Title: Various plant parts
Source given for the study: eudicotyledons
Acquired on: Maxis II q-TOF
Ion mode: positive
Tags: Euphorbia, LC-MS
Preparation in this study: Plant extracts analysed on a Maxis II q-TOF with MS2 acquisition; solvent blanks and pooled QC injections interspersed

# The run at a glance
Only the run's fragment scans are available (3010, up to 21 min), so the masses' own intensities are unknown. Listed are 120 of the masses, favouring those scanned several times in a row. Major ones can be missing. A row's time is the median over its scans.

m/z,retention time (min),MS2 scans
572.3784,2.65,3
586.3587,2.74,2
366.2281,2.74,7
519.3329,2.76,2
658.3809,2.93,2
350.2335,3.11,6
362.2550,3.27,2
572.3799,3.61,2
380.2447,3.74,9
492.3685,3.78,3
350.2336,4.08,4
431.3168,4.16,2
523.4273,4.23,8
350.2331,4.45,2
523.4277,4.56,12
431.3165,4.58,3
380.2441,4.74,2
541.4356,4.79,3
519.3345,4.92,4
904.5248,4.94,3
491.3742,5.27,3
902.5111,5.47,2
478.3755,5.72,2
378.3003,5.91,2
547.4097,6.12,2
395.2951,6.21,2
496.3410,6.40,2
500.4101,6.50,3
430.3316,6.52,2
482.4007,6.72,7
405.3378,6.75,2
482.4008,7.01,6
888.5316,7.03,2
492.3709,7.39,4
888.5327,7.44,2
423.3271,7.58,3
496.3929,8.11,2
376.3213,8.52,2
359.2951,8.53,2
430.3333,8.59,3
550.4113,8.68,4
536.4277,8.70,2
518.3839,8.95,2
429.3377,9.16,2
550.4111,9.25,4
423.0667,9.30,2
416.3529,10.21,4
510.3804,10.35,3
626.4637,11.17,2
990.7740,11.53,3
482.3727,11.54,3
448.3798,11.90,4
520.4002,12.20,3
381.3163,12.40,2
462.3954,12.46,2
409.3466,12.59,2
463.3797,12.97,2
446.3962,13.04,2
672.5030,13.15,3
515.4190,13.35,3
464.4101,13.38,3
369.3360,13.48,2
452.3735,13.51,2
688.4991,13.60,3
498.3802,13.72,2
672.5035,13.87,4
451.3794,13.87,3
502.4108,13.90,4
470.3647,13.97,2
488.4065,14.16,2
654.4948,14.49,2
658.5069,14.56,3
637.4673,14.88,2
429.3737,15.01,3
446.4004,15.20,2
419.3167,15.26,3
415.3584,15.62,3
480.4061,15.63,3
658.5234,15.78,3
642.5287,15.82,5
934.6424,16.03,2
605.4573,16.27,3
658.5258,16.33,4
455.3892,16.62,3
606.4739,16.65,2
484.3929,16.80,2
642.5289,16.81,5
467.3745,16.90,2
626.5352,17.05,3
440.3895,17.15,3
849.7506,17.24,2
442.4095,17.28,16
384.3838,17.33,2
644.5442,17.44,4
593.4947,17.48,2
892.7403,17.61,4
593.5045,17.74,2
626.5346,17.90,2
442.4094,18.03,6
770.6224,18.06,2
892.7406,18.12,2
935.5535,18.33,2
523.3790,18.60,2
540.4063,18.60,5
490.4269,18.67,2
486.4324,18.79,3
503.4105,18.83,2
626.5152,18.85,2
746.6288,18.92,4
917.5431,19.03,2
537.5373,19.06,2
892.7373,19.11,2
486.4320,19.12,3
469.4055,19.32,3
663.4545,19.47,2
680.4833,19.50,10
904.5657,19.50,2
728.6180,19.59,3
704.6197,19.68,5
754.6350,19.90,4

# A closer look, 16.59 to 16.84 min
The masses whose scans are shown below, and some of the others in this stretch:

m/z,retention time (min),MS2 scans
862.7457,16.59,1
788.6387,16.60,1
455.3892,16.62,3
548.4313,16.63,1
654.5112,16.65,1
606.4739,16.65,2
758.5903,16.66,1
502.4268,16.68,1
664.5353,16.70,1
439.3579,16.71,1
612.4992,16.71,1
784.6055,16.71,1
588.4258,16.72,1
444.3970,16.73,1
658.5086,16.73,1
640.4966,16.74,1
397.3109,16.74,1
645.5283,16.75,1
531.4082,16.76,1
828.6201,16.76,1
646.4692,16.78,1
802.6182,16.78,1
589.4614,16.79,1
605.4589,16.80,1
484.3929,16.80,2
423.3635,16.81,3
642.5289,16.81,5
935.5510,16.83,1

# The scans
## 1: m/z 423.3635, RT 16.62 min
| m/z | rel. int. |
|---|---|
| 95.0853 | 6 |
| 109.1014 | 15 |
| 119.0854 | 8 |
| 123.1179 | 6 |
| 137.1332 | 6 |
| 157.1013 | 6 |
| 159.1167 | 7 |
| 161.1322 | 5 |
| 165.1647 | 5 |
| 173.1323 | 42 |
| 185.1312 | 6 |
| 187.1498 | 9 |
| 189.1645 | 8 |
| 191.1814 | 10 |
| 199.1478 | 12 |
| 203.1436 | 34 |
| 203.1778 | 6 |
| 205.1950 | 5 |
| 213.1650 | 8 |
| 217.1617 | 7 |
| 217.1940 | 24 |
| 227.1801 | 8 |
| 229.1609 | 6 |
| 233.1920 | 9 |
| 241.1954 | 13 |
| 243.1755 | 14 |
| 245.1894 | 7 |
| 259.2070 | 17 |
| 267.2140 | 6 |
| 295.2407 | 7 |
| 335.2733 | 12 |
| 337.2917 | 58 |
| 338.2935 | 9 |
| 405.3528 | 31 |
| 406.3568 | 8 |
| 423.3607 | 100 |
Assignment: Best ion formula, uncertain: C30H47O+. Estimated probability 0.59.
Peak formulas, by exact mass: 423.3607 C30H47O+ precursor; 405.3528 C30H45+ (H2O lost); 335.2733 C25H35+ (C5H12O lost); 295.2407 C22H31+ (C8H16O lost); 259.2070 C18H27O+ (C12H20 lost); 245.1894 C17H25O+ (C13H22 lost); 243.1755 C17H23O+ (C13H24 lost); 241.1954 C18H25+ (C12H22O lost); 227.1801 C17H23+ (C13H24O lost); 217.1940 C16H25+; 205.1950 C15H25+; 203.1436 C14H19O+; 199.1478 C15H19+; 189.1645 C14H21+; 173.1323 C13H17+; 165.1647 C12H21+; 159.1167 C12H15+; 157.1013 C12H13+; 137.1332 C10H17+; 119.0854 C9H11+; 109.1014 C8H13+; 95.0853 C7H11+

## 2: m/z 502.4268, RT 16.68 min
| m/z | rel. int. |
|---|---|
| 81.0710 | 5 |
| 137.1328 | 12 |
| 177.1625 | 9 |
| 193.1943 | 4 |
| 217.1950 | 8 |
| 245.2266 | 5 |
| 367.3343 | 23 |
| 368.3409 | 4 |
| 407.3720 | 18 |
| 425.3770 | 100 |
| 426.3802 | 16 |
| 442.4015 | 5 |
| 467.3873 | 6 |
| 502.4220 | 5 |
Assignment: Ion C32H56NO3+, likely [M+NH4]+ of C32H52O3; structure open. Estimated probability 0.94.
Peak formulas, by exact mass: 502.4220 C32H56NO3+ precursor; 467.3873 C32H51O2+ (H2O + NH3 lost); 425.3770 C30H49O+ (C2H7NO2 lost); 367.3343 C27H43+ (C5H13NO3 lost); 245.2266 C18H29+; 217.1950 C16H25+; 193.1943 C14H25+; 137.1328 C10H17+

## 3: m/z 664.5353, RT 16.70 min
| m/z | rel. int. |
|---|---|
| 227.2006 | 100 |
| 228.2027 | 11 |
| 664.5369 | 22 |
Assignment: Ion C36H74NO9+, likely [M+NH4]+ of C36H70O9; structure open. Estimated probability 0.92.
Peak formulas, by exact mass: 664.5369 C36H74NO9+ precursor; 227.2006 C14H27O2+

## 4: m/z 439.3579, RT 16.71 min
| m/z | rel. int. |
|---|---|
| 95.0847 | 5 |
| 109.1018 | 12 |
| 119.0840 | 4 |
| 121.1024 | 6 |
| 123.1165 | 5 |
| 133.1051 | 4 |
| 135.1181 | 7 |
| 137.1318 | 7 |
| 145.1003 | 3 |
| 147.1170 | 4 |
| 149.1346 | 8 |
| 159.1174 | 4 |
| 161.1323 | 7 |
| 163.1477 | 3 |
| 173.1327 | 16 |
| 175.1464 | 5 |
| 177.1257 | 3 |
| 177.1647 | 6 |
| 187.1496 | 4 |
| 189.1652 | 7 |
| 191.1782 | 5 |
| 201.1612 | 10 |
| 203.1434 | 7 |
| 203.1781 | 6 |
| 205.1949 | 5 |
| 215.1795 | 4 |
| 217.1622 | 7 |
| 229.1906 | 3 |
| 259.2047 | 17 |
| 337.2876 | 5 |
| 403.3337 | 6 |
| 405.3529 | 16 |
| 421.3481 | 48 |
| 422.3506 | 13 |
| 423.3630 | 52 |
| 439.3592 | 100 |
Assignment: Composition C30H47O2+; not identified further.

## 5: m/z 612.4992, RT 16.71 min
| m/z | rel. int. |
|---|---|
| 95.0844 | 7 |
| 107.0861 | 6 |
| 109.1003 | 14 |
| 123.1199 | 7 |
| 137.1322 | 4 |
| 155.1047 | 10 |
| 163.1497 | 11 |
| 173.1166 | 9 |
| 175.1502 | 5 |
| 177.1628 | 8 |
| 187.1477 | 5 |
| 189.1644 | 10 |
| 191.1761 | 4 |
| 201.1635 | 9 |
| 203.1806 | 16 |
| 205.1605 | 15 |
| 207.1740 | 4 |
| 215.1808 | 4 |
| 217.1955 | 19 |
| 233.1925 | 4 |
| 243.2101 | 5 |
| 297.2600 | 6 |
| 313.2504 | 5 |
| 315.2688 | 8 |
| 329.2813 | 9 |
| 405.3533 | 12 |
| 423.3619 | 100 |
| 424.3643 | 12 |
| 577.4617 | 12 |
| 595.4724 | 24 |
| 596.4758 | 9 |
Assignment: Composition C39H66NO4+; not identified further. Estimated probability 0.91.
Peak formulas, by exact mass: 595.4724 C39H63O4+ (NH3 lost); 577.4617 C39H61O3+ (H2O + NH3 lost); 423.3619 C30H47O+ (C9H19NO3 lost); 405.3533 C30H45+; 315.2688 C22H35O+; 243.2101 C18H27+; 217.1955 C16H25+; 207.1740 C14H23O+; 201.1635 C15H21+; 189.1644 C14H21+; 187.1477 C14H19+; 177.1628 C13H21+; 173.1166 C9H17O3+; 137.1322 C10H17+; 109.1003 C8H13+; 107.0861 C8H11+

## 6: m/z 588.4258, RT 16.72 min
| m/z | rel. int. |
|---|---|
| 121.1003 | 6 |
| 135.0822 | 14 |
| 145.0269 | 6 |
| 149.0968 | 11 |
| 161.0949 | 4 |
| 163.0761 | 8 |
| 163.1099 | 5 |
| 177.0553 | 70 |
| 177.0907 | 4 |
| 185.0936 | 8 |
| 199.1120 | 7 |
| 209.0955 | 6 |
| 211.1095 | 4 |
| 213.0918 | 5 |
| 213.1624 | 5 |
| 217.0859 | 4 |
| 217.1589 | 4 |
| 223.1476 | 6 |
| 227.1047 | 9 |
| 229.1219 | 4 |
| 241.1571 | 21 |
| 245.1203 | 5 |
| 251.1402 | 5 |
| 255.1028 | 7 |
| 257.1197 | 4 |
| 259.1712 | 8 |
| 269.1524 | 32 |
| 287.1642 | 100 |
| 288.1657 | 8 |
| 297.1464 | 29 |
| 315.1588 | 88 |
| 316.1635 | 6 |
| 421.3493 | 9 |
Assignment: Best ion formula, uncertain: C35H58NO6+. Estimated probability 0.78.
Peak formulas, by exact mass: 315.1588 C19H23O4+; 287.1642 C18H23O3+; 269.1524 C18H21O2+; 255.1028 C16H15O3+; 229.1219 C15H17O2+; 223.1476 C17H19+; 217.1589 C15H21O+; 217.0859 C13H13O3+; 213.0918 C14H13O2+; 209.0955 C15H13O+; 199.1120 C14H15O+; 177.0907 C11H13O2+; 177.0553 C10H9O3+; 163.0761 C10H11O2+; 149.0968 C10H13O+

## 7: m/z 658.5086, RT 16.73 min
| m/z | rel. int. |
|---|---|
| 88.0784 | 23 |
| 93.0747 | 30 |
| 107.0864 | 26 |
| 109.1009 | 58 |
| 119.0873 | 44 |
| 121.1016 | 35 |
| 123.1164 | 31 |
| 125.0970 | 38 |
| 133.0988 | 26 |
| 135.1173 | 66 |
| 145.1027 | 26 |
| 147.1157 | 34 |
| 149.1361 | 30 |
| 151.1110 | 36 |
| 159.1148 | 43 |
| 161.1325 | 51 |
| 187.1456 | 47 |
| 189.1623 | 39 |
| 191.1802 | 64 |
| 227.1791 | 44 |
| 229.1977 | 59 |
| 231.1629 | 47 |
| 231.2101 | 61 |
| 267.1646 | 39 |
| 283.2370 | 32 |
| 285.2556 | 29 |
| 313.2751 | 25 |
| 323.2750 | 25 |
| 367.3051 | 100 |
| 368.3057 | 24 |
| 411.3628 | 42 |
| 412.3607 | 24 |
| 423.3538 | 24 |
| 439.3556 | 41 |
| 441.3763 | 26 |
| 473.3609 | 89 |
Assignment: Best ion formula, uncertain: C37H72NO6S+. Estimated probability 0.54.
Peak formulas, by exact mass: 441.3763 C27H53O2S+; 412.3607 C25H50NOS+; 313.2751 C19H37O3+; 267.1646 C15H25NOS+•; 231.2101 C17H27+; 231.1629 C15H21NO+•; 229.1977 C14H29S+; 227.1791 C17H23+; 191.1802 C14H23+; 151.1110 C10H15O+; 125.0970 C8H13O+; 109.1009 C8H13+; 107.0864 C8H11+

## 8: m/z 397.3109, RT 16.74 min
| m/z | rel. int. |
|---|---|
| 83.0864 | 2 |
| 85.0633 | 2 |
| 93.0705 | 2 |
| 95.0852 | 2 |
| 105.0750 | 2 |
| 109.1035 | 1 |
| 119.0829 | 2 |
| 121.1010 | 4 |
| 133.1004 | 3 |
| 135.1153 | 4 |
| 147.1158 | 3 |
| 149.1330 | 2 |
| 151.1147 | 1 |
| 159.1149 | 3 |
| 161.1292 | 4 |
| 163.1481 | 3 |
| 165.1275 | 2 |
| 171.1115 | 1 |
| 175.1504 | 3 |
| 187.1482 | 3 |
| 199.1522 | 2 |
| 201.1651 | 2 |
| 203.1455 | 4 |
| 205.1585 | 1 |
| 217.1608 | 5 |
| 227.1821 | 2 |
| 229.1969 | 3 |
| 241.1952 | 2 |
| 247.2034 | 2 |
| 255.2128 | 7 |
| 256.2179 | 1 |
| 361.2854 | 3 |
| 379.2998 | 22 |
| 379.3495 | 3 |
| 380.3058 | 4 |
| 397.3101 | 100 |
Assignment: Composition C27H41O2+; not identified further.

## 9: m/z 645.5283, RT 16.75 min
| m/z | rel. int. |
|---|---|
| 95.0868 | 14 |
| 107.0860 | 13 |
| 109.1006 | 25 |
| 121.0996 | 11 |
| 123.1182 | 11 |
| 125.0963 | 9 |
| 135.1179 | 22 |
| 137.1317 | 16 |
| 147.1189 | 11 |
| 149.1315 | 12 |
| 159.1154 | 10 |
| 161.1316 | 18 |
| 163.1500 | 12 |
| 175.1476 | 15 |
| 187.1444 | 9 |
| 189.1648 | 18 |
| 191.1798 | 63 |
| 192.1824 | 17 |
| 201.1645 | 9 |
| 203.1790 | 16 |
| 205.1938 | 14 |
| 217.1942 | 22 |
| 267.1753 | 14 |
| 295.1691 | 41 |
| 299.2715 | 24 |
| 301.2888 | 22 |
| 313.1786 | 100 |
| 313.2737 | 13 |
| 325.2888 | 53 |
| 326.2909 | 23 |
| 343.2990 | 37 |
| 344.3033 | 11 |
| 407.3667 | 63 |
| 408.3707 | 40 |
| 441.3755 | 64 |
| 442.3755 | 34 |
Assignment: Best ion formula, uncertain: C40H70NO5+. The selected precursor is its M+1 isotope peak. Estimated probability 0.57.

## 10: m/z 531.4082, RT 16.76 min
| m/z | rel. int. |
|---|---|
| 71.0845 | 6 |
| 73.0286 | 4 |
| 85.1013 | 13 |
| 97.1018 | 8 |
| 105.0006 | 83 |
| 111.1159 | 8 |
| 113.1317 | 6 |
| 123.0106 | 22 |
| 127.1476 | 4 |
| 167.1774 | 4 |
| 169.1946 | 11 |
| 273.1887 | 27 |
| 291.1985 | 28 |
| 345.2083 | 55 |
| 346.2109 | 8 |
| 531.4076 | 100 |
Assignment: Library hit: C(CCCOC(=O)CCSCCC(=O)OCCCCCCCCCCCC)CCC(O)CCCCC; C30H58O5S; [M+H]+. Branching and double-bond position are not determined by this spectrum.
Peak formulas, by exact mass: 531.4076 C30H59O5S+ precursor; 345.2083 C18H33O4S+ (C12H26O lost); 291.1985 C15H31O3S+; 273.1887 C15H29O2S+; 169.1946 C12H25+; 127.1476 C9H19+; 123.0106 C3H7O3S+; 113.1317 C8H17+; 111.1159 C8H15+; 105.0006 C3H5O2S+; 97.1018 C7H13+; 85.1013 C6H13+; 73.0286 C3H5O2+; 71.0845 C5H11+

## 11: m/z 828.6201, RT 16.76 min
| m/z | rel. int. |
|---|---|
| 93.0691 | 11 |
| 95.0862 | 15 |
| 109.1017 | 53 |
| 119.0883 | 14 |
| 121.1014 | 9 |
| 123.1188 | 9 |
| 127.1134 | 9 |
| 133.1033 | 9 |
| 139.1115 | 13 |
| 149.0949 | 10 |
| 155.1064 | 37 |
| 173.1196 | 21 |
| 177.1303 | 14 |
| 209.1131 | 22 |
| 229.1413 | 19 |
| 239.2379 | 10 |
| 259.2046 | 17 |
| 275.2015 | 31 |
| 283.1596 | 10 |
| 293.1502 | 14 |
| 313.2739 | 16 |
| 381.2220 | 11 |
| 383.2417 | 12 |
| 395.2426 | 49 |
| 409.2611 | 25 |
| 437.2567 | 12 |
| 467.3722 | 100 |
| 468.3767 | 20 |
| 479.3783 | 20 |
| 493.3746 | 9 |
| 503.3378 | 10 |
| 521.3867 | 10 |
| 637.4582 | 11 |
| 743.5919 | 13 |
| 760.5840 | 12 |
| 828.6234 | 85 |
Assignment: By mass alone: 109.1017 C8H13+, 95.0862 C7H11+, 93.0691 C7H9+. No confident formula. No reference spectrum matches.

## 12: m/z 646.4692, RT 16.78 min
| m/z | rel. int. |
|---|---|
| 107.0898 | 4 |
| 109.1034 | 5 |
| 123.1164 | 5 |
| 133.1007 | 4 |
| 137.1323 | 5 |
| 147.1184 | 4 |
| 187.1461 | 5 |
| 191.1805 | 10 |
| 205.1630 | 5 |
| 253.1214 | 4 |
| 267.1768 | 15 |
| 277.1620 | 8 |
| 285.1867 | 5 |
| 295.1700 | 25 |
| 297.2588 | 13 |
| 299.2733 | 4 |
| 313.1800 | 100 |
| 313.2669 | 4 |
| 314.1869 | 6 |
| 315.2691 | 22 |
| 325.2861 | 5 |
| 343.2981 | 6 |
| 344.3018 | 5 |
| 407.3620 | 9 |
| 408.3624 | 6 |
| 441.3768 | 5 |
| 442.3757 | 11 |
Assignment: Best ion formula, uncertain: C38H64NO7+. Estimated probability 0.82.
Peak formulas, by exact mass: 408.3624 C29H46N+; 343.2981 C24H39O+; 315.2691 C22H35O+; 313.1800 C20H25O3+; 299.2733 C22H35+; 297.2588 C22H33+; 295.1700 C20H23O2+; 253.1214 C17H17O2+; 137.1323 C10H17+

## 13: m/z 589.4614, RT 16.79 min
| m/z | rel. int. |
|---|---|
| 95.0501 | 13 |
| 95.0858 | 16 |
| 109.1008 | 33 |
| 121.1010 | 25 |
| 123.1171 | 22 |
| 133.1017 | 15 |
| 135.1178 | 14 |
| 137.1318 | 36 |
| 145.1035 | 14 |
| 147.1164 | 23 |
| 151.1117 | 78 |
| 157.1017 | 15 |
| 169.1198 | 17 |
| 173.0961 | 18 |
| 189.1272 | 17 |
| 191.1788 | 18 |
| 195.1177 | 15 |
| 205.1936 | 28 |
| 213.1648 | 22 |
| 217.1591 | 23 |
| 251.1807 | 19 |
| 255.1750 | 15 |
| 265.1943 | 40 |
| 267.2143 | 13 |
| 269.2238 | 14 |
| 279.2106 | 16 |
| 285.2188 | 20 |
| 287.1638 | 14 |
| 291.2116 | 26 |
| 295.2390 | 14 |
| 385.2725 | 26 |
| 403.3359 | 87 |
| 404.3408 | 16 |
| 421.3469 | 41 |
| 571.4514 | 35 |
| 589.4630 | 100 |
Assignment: Composition C40H61O3+; not identified further. Estimated probability 0.94.
Peak formulas, by exact mass: 589.4630 C40H61O3+ precursor; 571.4514 C40H59O2+ (H2O lost); 421.3469 C30H45O+ (C10H16O2 lost); 403.3359 C30H43+ (C10H18O3 lost); 385.2725 C25H37O3+; 291.2116 C22H27+; 287.1638 C18H23O3+; 279.2106 C21H27+; 265.1943 C20H25+; 255.1750 C18H23O+; 251.1807 C19H23+; 217.1591 C15H21O+; 213.1648 C16H21+; 195.1177 C15H15+; 191.1788 C14H23+; 189.1272 C13H17O+; 173.0961 C12H13O+; 157.1017 C12H13+; 151.1117 C10H15O+; 137.1318 C10H17+; 109.1008 C8H13+; 95.0858 C7H11+; 95.0501 C6H7O+

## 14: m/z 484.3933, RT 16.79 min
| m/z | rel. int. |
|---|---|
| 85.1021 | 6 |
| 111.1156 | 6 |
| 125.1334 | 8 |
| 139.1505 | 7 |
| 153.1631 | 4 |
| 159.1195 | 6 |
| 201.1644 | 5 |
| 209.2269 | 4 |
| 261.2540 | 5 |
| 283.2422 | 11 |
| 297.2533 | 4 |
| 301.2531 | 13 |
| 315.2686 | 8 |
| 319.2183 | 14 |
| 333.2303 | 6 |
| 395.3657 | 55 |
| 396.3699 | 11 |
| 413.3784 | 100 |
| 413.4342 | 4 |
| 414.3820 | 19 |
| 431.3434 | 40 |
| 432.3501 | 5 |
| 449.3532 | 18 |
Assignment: Best ion formula, uncertain: C29H55ClNO2+. Estimated probability 0.89.
Peak formulas, by exact mass: 449.3532 C29H50ClO+ (H2O + NH3 lost); 431.3434 C29H48Cl+ (2 H2O + NH3 lost); 209.2269 C15H29+; 201.1644 C15H21+; 153.1631 C11H21+; 125.1334 C9H17+; 85.1021 C6H13+

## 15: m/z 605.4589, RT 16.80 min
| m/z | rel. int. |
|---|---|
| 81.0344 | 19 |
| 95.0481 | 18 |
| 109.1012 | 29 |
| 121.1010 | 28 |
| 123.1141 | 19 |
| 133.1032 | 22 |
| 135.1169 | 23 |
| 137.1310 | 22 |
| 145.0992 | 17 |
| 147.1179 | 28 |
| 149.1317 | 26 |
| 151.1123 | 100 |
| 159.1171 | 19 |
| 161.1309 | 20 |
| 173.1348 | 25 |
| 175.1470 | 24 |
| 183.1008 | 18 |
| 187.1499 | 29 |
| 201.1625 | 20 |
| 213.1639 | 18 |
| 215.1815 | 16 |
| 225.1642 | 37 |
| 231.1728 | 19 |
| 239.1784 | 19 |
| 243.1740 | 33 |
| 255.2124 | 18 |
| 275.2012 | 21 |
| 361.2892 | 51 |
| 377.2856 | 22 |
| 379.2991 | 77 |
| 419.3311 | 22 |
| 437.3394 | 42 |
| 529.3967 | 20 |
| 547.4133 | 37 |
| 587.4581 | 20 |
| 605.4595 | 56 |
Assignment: Best ion formula, uncertain: C40H61O4+. Estimated probability 0.81.
Peak formulas, by exact mass: 605.4595 C40H61O4+ precursor; 547.4133 C37H55O3+ (C3H6O lost); 437.3394 C30H45O2+ (C10H16O2 lost); 419.3311 C30H43O+ (C10H18O3 lost); 379.2991 C27H39O+; 377.2856 C27H37O+; 361.2892 C27H37+; 275.2012 C18H27O2+; 243.1740 C17H23O+; 239.1784 C18H23+; 225.1642 C17H21+; 213.1639 C16H21+; 183.1008 C10H15O3+; 159.1171 C12H15+; 151.1123 C10H15O+; 109.1012 C8H13+; 81.0344 C5H5O+

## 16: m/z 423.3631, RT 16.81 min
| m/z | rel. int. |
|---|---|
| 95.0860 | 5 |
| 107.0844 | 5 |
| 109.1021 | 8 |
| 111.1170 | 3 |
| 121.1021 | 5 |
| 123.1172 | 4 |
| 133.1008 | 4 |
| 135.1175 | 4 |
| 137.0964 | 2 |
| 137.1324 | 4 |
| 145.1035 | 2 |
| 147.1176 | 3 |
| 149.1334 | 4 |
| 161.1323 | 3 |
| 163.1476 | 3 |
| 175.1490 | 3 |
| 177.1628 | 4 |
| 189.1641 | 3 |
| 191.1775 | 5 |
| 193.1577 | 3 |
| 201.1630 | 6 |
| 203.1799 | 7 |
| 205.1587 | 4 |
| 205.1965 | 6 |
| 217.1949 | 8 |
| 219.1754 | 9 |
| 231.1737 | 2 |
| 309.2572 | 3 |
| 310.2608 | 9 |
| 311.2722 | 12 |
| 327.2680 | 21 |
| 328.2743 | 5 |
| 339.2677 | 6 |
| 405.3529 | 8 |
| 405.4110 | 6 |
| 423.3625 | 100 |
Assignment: Best ion formula, uncertain: C30H47O+. Estimated probability 0.88.
Peak formulas, by exact mass: 423.3625 C30H47O+ precursor; 405.3529 C30H45+ (H2O lost); 339.2677 C24H35O+ (C6H12 lost); 327.2680 C23H35O+ (C7H12 lost); 311.2722 C23H35+ (C7H12O lost); 309.2572 C23H33+ (C7H14O lost); 231.1737 C16H23O+ (C14H24 lost); 219.1754 C15H23O+; 217.1949 C16H25+; 205.1587 C14H21O+; 203.1799 C15H23+; 201.1630 C15H21+; 193.1577 C13H21O+; 189.1641 C14H21+; 177.1628 C13H21+; 137.1324 C10H17+; 137.0964 C9H13O+; 111.1170 C8H15+; 109.1021 C8H13+; 95.0860 C7H11+

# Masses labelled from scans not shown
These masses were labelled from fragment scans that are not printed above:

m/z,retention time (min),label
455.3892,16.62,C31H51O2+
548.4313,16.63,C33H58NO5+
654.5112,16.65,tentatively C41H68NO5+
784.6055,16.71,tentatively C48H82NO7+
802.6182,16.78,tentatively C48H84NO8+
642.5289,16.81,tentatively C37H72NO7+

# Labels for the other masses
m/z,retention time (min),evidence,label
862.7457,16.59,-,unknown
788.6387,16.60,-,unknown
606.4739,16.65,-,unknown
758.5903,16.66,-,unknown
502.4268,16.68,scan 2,probably C32H52O3 [M+NH4]+
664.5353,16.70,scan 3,probably C36H70O9 [M+NH4]+
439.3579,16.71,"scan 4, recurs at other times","probably C30H47O2+ (perhaps background, or a peak's tail)"
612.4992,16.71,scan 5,C39H66NO4+
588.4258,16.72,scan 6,tentatively C35H58NO6+
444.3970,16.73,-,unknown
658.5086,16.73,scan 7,tentatively C37H72NO6S+
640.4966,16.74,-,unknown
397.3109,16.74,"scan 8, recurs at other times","probably C27H41O2+ (perhaps background, or a peak's tail)"
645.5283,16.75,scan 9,perhaps an isotope peak of C40H70NO5+
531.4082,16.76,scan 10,"putatively CCCCCCCCCCCCOC(=O)CCSCCC(=O)OCCCCCCC(O)CCCCC or an isomer, C30H58O5S [M+H]+, usually a lab contaminant"
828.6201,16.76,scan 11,unknown
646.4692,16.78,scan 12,tentatively C38H64NO7+
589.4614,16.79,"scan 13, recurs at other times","C40H61O3+ (perhaps background, or a peak's tail)"
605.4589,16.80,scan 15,tentatively C40H61O4+
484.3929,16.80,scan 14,tentatively C29H55ClNO2+
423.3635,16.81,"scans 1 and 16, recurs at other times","tentatively C30H47O+ (perhaps background, or a peak's tail)"
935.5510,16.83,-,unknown